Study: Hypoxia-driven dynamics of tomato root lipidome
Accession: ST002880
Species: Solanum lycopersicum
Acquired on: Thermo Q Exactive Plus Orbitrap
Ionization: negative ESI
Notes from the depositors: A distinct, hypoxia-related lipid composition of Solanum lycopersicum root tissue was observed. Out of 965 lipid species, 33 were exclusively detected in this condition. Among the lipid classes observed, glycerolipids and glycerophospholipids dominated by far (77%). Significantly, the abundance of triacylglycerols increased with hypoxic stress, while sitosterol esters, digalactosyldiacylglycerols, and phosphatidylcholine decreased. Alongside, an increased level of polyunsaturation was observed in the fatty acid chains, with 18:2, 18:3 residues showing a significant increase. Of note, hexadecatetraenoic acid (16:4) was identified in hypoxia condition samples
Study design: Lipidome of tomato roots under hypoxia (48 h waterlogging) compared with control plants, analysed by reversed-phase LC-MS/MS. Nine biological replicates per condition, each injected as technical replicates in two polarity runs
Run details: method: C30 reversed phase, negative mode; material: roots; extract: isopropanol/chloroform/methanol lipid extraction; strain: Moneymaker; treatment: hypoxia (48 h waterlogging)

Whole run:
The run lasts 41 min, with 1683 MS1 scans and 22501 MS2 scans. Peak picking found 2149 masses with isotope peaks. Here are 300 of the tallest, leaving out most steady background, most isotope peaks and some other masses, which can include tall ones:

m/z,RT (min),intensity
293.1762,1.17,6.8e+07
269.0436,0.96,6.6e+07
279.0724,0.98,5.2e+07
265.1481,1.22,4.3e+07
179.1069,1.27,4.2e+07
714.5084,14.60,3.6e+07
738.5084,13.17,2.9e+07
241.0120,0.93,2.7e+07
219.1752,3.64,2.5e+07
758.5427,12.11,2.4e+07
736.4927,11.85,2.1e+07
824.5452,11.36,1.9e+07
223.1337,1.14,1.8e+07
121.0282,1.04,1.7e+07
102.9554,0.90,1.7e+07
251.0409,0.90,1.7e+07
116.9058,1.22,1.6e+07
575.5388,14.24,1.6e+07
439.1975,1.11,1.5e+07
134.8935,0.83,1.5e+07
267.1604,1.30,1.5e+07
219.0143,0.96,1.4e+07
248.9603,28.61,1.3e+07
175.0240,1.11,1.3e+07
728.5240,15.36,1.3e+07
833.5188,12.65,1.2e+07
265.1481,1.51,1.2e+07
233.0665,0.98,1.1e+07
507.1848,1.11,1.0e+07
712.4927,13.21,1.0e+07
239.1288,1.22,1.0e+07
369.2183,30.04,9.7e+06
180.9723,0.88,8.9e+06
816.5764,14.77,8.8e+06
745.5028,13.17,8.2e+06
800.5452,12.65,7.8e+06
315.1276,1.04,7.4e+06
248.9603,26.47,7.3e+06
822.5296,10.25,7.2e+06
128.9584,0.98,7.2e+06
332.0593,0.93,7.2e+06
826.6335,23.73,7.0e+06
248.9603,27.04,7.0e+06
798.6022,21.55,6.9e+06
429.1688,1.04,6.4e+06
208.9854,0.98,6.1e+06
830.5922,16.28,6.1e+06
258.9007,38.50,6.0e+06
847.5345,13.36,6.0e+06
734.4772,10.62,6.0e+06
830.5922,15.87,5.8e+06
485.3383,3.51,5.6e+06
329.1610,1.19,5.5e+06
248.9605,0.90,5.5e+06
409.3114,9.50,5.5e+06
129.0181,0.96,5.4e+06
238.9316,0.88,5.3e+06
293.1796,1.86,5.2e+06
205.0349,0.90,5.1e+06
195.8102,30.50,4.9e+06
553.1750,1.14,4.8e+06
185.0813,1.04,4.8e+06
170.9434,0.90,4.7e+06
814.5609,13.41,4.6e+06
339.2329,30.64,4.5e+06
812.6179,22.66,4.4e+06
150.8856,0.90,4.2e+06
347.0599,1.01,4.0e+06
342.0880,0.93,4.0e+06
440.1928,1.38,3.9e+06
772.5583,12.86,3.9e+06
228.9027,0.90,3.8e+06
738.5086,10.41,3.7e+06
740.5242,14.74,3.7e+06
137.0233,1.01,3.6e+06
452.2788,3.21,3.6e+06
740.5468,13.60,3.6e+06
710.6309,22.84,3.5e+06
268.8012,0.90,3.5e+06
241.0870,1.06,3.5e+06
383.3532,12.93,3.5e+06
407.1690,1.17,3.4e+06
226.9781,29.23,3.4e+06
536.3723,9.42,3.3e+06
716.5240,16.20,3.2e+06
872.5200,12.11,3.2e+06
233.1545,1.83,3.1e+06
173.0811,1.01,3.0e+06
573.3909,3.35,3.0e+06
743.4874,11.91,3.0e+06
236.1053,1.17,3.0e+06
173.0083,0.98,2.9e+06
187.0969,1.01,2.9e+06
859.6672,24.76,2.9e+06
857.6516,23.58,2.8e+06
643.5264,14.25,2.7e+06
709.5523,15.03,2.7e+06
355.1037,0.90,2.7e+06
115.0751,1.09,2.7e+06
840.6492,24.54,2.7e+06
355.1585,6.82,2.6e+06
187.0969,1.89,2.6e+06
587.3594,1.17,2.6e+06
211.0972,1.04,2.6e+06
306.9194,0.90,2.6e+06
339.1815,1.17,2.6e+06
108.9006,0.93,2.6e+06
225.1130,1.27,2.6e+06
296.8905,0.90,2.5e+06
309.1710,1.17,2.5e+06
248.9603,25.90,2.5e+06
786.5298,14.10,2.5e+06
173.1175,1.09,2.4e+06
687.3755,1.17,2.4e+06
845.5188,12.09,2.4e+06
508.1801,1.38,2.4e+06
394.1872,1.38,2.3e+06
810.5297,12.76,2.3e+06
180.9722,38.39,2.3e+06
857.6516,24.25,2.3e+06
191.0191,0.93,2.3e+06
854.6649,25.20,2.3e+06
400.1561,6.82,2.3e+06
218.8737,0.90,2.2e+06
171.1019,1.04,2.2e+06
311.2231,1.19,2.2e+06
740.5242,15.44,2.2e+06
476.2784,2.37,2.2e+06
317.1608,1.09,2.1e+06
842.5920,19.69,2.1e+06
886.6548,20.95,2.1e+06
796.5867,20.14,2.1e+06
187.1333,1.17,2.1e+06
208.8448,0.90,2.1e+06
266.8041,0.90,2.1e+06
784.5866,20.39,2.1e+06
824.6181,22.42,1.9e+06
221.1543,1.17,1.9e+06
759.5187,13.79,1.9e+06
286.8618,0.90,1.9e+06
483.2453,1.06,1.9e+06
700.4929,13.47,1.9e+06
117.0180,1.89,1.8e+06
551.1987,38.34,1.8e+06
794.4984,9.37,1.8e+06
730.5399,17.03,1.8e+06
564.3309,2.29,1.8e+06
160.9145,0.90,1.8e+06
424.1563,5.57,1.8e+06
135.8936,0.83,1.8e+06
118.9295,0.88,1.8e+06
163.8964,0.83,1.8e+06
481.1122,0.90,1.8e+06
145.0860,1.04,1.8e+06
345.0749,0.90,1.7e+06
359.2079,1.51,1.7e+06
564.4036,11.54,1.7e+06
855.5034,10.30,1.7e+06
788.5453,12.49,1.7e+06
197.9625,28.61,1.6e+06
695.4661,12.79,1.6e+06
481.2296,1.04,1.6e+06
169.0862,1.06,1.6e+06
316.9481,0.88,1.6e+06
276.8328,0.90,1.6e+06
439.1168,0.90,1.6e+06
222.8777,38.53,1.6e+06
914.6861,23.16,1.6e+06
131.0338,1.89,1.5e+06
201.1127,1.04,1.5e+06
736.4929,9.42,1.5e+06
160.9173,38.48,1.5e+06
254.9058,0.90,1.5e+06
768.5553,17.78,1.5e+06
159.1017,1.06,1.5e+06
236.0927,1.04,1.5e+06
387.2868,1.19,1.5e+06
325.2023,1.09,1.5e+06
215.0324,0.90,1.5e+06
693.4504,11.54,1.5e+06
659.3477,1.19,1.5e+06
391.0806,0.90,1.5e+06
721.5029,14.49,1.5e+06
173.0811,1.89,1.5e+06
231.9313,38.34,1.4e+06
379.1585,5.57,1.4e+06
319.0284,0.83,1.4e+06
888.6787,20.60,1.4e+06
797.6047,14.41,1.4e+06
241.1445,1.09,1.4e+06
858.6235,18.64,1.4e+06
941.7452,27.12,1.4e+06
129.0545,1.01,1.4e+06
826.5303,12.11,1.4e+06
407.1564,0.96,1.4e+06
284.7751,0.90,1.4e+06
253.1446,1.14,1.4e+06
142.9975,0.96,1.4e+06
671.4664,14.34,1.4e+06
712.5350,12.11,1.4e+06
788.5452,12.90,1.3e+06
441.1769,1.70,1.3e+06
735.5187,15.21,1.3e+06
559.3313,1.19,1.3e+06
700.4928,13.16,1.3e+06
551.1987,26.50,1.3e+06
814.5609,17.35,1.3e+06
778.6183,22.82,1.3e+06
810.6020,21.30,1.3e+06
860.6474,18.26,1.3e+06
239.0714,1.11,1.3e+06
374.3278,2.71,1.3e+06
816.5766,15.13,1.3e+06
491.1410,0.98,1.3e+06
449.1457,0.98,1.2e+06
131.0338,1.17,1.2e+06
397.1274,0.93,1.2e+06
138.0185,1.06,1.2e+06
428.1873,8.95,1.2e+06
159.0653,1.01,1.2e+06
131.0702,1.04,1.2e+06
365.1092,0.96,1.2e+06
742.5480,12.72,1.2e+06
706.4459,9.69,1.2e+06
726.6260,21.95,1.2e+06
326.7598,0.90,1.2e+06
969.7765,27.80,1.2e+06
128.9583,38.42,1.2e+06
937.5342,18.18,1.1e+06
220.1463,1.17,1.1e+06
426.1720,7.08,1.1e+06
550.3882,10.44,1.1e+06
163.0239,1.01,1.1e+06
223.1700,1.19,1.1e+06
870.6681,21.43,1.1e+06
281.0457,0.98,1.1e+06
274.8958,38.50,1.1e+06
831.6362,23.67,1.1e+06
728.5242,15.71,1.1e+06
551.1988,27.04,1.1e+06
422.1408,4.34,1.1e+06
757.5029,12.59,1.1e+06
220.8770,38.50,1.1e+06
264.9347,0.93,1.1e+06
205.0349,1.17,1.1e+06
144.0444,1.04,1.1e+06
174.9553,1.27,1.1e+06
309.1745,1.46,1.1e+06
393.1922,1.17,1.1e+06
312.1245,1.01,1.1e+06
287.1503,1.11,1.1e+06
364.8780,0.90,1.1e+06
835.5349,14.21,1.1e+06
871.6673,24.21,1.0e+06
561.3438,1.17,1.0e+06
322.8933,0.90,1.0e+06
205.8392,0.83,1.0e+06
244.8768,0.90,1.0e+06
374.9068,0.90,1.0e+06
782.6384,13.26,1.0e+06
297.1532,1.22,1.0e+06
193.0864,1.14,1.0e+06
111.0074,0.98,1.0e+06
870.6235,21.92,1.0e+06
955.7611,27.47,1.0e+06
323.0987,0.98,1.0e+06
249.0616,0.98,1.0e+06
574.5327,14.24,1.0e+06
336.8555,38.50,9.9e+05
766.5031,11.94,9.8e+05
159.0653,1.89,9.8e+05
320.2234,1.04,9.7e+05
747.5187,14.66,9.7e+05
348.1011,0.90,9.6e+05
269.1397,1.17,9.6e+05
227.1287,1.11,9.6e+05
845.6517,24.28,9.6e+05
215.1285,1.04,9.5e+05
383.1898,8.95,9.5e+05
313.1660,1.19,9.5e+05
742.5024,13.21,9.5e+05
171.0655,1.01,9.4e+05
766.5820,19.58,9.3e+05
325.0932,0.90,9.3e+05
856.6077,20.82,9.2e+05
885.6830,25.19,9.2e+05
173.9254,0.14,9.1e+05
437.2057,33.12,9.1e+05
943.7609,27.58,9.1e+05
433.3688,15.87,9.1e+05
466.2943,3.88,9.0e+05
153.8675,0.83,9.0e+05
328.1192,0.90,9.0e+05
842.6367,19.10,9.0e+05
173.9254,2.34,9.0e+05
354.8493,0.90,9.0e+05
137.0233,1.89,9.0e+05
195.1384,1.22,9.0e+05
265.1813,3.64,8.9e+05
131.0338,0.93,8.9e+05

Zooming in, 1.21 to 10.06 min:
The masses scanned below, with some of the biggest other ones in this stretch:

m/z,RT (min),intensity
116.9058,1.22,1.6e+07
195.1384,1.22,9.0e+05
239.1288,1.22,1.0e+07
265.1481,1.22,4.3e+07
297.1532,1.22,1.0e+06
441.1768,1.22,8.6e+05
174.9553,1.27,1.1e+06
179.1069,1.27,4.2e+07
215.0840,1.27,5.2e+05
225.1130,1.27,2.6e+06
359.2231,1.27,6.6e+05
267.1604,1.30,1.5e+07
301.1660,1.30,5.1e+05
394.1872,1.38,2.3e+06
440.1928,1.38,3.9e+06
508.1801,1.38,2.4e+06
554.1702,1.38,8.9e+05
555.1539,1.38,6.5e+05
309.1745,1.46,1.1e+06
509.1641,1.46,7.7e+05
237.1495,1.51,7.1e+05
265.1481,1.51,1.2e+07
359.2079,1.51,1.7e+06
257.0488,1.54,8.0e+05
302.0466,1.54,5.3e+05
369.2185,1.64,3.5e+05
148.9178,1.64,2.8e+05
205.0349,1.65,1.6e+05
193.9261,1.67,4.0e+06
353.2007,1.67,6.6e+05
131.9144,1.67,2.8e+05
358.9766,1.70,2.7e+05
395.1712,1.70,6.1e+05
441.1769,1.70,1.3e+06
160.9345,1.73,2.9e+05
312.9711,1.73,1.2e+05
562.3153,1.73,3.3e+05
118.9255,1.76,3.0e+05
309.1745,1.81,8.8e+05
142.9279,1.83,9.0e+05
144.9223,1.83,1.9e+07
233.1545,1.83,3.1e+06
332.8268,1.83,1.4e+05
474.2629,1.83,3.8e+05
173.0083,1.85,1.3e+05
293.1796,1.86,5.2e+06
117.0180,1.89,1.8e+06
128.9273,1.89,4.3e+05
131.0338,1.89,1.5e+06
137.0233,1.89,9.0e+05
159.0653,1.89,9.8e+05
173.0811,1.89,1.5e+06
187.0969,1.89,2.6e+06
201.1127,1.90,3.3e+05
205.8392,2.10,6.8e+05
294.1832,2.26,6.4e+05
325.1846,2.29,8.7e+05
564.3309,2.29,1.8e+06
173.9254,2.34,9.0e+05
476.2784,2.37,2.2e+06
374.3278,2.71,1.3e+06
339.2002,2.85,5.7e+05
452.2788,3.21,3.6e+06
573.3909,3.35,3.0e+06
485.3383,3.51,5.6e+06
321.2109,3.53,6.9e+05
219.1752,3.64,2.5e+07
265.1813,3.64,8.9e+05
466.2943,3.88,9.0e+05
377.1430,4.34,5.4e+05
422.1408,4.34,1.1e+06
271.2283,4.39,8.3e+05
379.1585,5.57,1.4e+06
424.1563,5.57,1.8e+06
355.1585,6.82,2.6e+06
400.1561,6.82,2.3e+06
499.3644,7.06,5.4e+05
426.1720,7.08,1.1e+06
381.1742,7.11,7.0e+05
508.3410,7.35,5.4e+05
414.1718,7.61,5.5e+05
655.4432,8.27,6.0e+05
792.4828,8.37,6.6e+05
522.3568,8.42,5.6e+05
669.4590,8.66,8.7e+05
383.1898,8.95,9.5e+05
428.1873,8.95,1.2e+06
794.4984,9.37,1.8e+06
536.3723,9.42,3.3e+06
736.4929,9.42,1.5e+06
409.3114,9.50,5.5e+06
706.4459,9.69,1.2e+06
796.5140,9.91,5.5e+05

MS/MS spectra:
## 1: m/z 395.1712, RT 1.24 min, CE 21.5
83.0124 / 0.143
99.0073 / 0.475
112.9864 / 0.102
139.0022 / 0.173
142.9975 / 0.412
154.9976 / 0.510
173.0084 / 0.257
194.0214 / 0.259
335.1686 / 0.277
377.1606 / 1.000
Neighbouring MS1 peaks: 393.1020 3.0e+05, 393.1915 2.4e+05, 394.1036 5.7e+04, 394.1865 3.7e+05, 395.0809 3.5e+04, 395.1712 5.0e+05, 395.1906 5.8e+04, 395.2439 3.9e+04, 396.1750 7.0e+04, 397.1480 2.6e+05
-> Best ion formula, uncertain: C20H27O8-. Confidence 0.64.
Fragment ions:
- 377.1606 C20H25O7-
- 194.0214 C9H6O5-•
- 173.0084 C6H5O6-

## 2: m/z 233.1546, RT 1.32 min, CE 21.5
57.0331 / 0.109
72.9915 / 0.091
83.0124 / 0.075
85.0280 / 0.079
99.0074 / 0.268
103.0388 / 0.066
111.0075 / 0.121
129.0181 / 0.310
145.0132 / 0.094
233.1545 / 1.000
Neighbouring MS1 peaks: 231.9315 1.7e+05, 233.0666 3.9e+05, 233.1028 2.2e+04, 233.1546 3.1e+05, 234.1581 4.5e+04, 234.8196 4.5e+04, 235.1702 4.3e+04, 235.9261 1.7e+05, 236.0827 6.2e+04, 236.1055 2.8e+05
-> Best ion formula, uncertain: C15H21O2-. This ion alone may not settle the call. The spectrum may be mixed.

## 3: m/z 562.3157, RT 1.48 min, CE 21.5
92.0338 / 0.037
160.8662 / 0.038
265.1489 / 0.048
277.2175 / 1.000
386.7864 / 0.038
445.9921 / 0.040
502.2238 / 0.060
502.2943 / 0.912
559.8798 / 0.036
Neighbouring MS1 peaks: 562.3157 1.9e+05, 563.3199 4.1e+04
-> Level 3: LPC 18:3 | C26H48NO7P | [M+HCOO]-.
Fragment ions:
- 502.2943 C25H45NO7P-
- 277.2175 C18H29O2-

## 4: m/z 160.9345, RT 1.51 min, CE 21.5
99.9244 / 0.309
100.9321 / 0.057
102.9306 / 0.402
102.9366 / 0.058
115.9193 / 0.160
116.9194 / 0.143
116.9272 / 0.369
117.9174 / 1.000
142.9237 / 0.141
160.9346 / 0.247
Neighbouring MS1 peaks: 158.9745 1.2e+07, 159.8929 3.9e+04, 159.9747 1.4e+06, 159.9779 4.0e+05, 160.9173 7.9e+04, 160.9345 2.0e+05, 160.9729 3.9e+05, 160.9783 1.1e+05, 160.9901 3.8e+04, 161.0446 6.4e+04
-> Likely inorganic or metal-containing ion. Confidence 0.80. The spectrum may be mixed.

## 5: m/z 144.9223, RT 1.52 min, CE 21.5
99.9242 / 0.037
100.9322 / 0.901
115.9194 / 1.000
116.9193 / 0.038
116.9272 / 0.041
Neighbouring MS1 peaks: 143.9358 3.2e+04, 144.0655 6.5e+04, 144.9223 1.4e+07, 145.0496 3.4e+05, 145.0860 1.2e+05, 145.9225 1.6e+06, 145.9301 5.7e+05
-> Likely inorganic or metal-containing ion. Confidence 0.80.

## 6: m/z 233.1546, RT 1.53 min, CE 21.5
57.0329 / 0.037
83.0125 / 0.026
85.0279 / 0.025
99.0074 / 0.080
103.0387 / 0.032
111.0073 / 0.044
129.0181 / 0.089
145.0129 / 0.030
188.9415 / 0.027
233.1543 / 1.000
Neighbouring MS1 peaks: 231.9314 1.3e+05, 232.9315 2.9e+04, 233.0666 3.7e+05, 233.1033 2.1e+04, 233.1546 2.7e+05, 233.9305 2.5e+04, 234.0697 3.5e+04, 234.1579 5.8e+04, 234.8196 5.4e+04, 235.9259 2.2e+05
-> Best ion formula, uncertain: C15H21O2-. This ion alone may not settle the call. The spectrum may be mixed.

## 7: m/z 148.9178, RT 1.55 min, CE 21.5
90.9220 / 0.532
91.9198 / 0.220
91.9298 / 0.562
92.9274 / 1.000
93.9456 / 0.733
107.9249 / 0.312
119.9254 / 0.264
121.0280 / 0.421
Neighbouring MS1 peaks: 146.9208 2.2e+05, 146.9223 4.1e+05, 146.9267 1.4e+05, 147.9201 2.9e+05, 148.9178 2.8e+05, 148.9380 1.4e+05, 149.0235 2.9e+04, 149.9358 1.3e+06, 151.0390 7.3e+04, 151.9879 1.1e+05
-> Likely inorganic or metal-containing ion. Confidence 0.80.

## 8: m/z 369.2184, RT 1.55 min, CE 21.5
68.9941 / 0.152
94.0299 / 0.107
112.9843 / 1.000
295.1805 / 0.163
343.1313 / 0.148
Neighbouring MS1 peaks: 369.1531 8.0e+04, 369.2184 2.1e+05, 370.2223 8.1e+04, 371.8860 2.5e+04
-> Best ion formula, uncertain: C22H29N2O3-. This scan alone may not settle the call. Some main peaks are unassigned, so the spectrum may be mixed.

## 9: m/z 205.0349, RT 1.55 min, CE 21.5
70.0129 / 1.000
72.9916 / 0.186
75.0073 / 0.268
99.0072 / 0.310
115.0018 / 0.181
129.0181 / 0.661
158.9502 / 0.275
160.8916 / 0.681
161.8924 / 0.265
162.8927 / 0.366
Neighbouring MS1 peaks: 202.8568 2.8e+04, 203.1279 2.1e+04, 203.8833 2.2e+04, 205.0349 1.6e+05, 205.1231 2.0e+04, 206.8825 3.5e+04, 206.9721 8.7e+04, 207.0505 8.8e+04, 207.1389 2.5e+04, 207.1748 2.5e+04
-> Likely inorganic or metal-containing ion. This scan alone may not settle the call. Confidence 0.78.

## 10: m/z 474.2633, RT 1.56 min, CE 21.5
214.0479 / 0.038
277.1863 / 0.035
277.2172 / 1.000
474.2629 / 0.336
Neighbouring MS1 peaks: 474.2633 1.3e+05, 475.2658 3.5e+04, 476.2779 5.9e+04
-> Level 3: LPE 18:3 | C23H42NO7P | [M-H]-.
Fragment ions:
- 474.2629 C23H41NO7P- (precursor)
- 277.2172 C18H29O2-

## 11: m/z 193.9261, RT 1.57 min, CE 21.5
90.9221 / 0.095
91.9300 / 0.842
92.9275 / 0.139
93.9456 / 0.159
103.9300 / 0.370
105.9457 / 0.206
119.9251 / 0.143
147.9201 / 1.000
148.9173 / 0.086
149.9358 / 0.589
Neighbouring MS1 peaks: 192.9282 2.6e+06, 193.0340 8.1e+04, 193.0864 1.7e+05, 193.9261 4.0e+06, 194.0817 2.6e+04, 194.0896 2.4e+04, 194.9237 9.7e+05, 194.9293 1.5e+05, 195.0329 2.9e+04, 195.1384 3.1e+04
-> Likely inorganic or metal-containing ion. Confidence 0.80.

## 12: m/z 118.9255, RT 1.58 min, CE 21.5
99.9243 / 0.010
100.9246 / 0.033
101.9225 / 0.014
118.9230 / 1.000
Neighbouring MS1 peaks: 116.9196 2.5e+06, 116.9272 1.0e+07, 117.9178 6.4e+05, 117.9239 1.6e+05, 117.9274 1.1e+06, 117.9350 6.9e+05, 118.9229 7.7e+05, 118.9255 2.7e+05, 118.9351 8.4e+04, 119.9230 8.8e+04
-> Likely inorganic or metal-containing ion. Confidence 0.80.

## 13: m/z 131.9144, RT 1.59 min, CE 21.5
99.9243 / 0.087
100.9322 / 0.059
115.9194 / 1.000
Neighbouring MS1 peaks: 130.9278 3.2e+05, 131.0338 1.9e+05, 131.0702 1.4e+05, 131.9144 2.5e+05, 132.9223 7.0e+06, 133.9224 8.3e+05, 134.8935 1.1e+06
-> Likely inorganic or metal-containing ion. This scan alone may not settle the call. Confidence 0.78.

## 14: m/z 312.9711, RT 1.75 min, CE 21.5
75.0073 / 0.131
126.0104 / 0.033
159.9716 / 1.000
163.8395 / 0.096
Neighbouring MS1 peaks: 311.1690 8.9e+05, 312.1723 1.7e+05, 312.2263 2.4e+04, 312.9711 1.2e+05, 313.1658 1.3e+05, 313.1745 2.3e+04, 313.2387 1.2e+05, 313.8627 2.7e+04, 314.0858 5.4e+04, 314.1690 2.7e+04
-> Likely Triclocarban, O=C(Nc1ccc(Cl)cc1)Nc1ccc(Cl)c(Cl)c1 (C13H9Cl3N2O, [M-H]-). Confidence 0.87. Likely class: Benzene and substituted derivatives. The spectrum may be mixed.
Fragment ions:
- 159.9716 C6H4Cl2N- (*Nc1ccc(Cl)c(Cl)c1)
Candidates for C13H9Cl3N2O [M-H]-, with the chance of each:
- Triclocarban, O=C(Nc1ccc(Cl)cc1)Nc1ccc(Cl)c(Cl)c1, p=87%
- none of these, p=13%

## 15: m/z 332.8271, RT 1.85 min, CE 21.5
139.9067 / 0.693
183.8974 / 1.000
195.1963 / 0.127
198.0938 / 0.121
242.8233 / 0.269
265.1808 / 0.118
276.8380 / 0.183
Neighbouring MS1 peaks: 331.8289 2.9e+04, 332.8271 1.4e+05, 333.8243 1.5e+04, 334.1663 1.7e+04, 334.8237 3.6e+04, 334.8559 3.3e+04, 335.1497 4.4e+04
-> Likely inorganic or metal-containing ion. Confidence 0.80.

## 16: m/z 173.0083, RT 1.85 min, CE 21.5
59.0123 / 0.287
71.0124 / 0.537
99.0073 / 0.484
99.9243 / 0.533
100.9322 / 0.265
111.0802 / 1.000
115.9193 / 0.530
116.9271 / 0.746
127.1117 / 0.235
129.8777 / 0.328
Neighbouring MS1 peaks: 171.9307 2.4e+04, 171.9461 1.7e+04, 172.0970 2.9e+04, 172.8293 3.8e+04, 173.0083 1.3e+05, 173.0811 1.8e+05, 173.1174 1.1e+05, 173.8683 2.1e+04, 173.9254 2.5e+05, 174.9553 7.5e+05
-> Best ion formula, uncertain: C6H5O6-. The spectrum may be mixed.

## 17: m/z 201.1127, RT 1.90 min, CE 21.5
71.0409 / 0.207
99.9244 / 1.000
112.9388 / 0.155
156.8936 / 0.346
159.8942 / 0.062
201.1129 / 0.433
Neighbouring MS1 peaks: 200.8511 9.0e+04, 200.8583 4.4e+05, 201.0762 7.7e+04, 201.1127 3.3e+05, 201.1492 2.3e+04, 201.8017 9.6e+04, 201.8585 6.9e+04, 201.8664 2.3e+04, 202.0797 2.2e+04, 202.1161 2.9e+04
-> Best ion formula, uncertain: C10H17O4-. This scan alone may not settle the call. The spectrum may be mixed.

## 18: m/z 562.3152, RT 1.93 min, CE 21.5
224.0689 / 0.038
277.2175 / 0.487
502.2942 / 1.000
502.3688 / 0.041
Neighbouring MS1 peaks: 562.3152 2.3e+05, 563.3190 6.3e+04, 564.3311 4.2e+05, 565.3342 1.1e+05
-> lysophosphatidylcholine; LPC 18:3; C26H48NO7P; [M+HCOO]-.
Fragment ions:
- 502.2942 C25H45NO7P-
- 277.2175 C18H29O2-

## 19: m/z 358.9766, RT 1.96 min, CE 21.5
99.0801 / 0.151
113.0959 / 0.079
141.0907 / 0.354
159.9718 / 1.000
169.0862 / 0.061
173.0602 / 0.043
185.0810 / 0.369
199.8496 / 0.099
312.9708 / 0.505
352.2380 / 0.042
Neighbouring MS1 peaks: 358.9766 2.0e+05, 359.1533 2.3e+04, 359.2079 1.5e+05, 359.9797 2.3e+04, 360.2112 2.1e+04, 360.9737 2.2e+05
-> This mass peaks at the same time as that of scan 14, and the two masses fit one molecule, C13H9Cl3N2O, as [M-H]- there and [M+HCOO]- here. So this ion is probably C14H10Cl3N2O3-.
Fragment ions:
- 312.9708 C13H8Cl3N2O-
- 173.0602 C11H9O2-
- 159.9718 C6H4Cl2N-

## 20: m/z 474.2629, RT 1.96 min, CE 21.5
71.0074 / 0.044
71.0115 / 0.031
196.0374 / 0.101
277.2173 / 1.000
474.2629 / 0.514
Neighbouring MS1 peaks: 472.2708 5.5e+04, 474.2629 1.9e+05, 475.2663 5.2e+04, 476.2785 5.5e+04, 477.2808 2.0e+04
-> Fragments are those of a lysophosphatidylethanolamine. Mass fits LPE 18:3, C23H42NO7P, as [M-H]-. Double-bond position and branching are not determined.
Fragment ions:
- 474.2629 C23H41NO7P- (precursor)
- 277.2173 C18H29O2-
- 196.0374 C5H11NO5P-

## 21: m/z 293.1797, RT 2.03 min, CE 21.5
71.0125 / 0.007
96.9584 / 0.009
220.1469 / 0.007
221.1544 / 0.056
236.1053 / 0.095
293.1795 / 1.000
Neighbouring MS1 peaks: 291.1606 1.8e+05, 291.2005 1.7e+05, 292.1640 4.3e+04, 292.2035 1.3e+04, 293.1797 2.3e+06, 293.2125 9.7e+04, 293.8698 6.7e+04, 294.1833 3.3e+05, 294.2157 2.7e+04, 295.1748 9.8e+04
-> Level 2: Myristyl sulfate | C14H30O4S | [M-H]- | CCCCCCCCCCCCCCOS(=O)(=O)O The spectrum does not place double bonds or branches.
Fragment ions:
- 293.1795 C14H29O4S- (precursor)
- 221.1544 C14H21O2-

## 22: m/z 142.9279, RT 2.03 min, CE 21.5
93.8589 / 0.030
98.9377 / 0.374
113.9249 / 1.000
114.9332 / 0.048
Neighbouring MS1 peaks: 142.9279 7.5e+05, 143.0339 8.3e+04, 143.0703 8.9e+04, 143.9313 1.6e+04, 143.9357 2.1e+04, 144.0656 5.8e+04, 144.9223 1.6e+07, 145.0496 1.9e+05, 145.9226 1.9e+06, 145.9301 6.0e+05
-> Likely inorganic or metal-containing ion. This scan alone may not settle the call. Confidence 0.78.

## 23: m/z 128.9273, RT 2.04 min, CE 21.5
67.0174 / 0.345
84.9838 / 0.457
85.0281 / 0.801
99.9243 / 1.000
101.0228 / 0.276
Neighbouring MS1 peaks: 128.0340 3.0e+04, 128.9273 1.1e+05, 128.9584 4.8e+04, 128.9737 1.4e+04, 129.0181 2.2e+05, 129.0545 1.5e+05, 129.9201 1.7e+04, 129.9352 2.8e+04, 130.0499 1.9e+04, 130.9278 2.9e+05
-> Likely inorganic or metal-containing ion. Confidence 0.80. The spectrum may be mixed.

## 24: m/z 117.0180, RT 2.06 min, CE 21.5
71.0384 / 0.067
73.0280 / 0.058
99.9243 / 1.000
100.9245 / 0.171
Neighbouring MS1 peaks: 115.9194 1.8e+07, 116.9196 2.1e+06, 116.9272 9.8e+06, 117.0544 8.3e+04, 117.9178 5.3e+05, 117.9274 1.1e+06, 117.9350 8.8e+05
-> Likely inorganic or metal-containing ion. Confidence 0.80. The spectrum may be mixed.

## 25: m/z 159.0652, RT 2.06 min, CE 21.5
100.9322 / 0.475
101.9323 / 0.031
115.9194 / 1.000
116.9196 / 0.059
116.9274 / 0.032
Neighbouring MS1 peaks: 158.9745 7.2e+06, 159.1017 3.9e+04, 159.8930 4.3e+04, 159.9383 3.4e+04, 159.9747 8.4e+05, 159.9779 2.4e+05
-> Likely inorganic or metal-containing ion. Confidence 0.80. The spectrum may be mixed.

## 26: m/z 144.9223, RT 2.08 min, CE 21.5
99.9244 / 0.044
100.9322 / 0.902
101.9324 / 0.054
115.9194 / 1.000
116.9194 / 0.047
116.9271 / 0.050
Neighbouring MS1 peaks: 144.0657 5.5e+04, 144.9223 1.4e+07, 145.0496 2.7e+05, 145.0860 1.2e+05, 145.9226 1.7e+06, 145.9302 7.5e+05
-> Likely inorganic or metal-containing ion. Confidence 0.80.

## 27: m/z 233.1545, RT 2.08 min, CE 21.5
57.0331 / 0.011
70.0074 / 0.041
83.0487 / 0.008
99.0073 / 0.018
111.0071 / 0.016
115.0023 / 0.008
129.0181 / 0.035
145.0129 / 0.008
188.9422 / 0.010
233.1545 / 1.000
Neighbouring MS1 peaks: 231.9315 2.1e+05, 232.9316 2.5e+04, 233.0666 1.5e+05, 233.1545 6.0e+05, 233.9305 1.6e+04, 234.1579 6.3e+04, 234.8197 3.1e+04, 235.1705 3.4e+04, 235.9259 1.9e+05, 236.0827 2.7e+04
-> Best ion formula, uncertain: C15H21O2-. Possibly formed in the source.

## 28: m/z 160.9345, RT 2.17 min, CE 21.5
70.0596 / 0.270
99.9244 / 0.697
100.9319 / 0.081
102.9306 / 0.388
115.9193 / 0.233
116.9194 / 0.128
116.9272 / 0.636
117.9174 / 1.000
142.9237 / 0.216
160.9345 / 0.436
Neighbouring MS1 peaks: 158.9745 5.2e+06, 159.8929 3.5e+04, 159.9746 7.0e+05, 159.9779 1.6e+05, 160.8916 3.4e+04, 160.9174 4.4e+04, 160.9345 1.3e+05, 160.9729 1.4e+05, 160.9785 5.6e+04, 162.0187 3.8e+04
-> Likely inorganic or metal-containing ion. Confidence 0.80. The spectrum may be mixed.

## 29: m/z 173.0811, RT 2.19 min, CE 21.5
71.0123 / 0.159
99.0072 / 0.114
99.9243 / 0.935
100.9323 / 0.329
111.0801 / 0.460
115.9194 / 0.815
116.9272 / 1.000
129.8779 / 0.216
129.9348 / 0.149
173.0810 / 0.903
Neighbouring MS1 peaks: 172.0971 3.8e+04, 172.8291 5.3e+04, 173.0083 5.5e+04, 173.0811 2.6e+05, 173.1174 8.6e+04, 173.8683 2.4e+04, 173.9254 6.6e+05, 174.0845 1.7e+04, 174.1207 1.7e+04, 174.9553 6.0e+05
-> Likely inorganic or metal-containing ion. Confidence 0.80.

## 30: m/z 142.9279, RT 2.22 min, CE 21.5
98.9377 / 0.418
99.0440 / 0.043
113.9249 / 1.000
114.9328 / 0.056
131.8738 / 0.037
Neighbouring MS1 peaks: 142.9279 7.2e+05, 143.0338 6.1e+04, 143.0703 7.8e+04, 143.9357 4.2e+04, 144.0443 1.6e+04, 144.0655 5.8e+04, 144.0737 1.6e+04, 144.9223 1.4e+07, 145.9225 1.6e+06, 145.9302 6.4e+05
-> Likely inorganic or metal-containing ion. This scan alone may not settle the call. Confidence 0.78.

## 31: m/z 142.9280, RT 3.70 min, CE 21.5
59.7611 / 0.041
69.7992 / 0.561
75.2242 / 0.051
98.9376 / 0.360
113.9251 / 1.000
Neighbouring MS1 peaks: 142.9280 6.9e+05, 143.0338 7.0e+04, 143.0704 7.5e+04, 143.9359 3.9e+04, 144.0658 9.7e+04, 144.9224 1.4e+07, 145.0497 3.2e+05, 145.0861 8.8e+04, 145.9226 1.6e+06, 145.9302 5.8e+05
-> Likely inorganic or metal-containing ion. This scan alone may not settle the call. Confidence 0.78.

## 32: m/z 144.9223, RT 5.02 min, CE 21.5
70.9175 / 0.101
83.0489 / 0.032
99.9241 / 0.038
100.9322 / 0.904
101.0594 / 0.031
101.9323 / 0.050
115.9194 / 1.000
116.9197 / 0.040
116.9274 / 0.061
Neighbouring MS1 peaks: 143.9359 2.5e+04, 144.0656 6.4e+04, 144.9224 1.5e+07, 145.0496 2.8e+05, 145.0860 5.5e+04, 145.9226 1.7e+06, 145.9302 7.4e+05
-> Likely inorganic or metal-containing ion. Confidence 0.80.

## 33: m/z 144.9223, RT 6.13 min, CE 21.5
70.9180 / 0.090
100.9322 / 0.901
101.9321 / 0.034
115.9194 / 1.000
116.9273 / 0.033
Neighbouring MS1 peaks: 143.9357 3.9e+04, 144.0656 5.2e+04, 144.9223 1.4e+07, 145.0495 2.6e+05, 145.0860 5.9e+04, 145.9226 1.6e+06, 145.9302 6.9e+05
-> Likely inorganic or metal-containing ion. Confidence 0.80.

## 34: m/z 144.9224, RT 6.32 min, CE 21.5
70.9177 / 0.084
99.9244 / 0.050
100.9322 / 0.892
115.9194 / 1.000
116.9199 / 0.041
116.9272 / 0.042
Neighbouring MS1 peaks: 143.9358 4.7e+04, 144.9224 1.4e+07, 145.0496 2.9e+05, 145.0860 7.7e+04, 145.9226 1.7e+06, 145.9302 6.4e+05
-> Likely inorganic or metal-containing ion. Confidence 0.80.

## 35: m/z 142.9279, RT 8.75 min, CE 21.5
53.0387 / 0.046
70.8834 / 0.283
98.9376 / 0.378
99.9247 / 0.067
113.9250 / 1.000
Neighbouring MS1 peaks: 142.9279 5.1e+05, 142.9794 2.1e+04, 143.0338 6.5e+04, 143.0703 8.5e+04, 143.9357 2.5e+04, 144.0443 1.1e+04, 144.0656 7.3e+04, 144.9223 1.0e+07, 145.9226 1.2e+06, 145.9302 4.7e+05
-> Likely inorganic or metal-containing ion. Confidence 0.80.

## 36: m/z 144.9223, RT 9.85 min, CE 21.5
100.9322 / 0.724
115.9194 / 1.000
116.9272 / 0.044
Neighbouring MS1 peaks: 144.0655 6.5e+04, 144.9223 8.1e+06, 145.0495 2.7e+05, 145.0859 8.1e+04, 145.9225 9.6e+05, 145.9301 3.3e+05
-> Likely inorganic or metal-containing ion. Confidence 0.80.

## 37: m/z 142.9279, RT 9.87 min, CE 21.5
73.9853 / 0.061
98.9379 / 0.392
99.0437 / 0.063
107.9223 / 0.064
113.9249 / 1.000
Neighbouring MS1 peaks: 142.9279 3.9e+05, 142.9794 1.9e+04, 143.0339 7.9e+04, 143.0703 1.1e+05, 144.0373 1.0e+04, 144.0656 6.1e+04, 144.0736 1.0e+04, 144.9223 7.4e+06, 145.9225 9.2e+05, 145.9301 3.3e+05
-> Likely inorganic or metal-containing ion. Confidence 0.65.

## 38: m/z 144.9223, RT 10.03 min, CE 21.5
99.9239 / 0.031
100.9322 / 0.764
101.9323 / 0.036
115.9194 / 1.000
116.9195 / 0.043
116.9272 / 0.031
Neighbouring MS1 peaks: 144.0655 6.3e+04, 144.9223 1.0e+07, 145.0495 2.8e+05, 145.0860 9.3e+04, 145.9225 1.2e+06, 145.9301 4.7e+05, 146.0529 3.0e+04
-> Likely inorganic or metal-containing ion. Confidence 0.80.

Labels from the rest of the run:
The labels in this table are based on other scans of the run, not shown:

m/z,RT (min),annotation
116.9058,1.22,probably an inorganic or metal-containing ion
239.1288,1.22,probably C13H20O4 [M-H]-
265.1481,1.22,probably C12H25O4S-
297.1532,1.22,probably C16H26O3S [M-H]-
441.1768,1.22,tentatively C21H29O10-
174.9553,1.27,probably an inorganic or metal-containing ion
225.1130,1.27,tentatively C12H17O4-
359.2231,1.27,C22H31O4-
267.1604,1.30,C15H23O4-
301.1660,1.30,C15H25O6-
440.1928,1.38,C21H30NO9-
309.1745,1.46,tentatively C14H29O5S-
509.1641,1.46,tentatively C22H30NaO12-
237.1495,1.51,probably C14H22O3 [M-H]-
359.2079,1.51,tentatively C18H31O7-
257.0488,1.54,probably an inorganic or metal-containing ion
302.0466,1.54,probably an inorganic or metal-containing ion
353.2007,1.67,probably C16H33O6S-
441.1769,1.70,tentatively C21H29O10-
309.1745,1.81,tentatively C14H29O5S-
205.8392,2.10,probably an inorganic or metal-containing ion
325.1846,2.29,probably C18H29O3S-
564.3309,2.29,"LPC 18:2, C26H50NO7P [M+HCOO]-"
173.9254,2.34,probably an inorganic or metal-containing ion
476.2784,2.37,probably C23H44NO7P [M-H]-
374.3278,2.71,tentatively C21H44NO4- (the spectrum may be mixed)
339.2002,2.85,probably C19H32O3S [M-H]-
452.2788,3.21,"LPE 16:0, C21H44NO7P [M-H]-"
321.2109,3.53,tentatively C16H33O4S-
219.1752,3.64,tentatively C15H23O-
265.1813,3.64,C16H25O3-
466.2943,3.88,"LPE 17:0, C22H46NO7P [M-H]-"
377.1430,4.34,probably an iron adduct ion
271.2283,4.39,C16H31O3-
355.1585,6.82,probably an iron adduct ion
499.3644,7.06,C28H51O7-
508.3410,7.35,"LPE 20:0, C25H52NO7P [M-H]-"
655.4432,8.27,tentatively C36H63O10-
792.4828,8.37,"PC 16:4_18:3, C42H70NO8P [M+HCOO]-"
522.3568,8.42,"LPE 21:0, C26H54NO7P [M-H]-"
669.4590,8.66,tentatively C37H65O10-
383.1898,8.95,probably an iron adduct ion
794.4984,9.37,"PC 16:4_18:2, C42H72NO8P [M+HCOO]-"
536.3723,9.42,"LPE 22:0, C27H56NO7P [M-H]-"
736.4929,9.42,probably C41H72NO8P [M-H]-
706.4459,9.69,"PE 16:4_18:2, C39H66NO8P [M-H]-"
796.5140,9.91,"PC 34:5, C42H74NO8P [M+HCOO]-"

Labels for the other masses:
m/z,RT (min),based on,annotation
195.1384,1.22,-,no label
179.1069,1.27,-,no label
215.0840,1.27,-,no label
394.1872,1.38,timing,probably [M-H]- of the molecule that gives 440.1928 (C20H29NO7)
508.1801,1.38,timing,probably [M+HCOO+HCOONa]- of the molecule that gives 440.1928 (C20H29NO7)
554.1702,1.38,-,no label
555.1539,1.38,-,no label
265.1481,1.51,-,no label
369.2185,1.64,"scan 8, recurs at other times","tentatively C22H29N2O3- (the spectrum may be mixed) (perhaps background, or a peak's tail)"
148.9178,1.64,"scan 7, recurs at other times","probably an inorganic or metal-containing ion (perhaps background, or a peak's tail)"
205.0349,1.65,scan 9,probably an inorganic or metal-containing ion
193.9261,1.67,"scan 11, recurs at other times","probably an inorganic or metal-containing ion (perhaps background, or a peak's tail)"
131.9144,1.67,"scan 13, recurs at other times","probably an inorganic or metal-containing ion (perhaps background, or a peak's tail)"
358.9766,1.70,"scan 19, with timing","probably [M+HCOO]- of the molecule that gives 312.9711 (likely Triclocarban), usually a lab contaminant"
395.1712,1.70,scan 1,tentatively C20H27O8-
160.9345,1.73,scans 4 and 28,probably an inorganic or metal-containing ion
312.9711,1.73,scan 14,"likely Triclocarban, C13H9Cl3N2O [M-H]- (the spectrum may be mixed), usually a lab contaminant"
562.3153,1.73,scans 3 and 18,"LPC 18:3, C26H48NO7P [M+HCOO]-"
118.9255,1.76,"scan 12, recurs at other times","probably an inorganic or metal-containing ion (perhaps background, or a peak's tail)"
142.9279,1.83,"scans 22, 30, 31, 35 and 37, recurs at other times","probably an inorganic or metal-containing ion (perhaps background, or a peak's tail)"
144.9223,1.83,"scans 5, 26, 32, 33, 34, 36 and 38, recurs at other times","probably an inorganic or metal-containing ion (perhaps background, or a peak's tail)"
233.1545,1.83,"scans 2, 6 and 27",tentatively C15H21O2- (the spectrum may be mixed)
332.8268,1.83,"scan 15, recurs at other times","probably an inorganic or metal-containing ion (perhaps background, or a peak's tail)"
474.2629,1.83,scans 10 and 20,"LPE 18:3, C23H42NO7P [M-H]-"
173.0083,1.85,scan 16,tentatively C6H5O6- (the spectrum may be mixed)
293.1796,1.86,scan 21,"putatively Myristyl sulfate or an isomer, C14H30O4S [M-H]-, usually a lab contaminant"
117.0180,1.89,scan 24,probably an inorganic or metal-containing ion
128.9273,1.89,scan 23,probably an inorganic or metal-containing ion
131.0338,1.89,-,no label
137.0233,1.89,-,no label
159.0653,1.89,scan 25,probably an inorganic or metal-containing ion
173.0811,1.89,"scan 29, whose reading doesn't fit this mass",no label
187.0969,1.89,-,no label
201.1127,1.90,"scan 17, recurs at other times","tentatively C10H17O4- (the spectrum may be mixed) (perhaps background, or a peak's tail)"
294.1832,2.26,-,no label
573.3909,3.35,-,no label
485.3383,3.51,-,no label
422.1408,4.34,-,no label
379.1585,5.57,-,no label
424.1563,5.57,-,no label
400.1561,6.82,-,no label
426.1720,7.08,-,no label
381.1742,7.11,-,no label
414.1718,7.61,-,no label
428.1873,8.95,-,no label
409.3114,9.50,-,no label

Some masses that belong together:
- At 1.38 min, 3 masses probably come from one molecule, C20H29NO7: 440.1928 [M+HCOO]-, 394.1872 [M-H]- and 508.1801 [M+HCOO+HCOONa]-.
- At 1.73 min, 2 masses probably come from one molecule, likely Triclocarban (C13H9Cl3N2O), usually a lab contaminant: 312.9711 [M-H]- and 358.9766 [M+HCOO]-.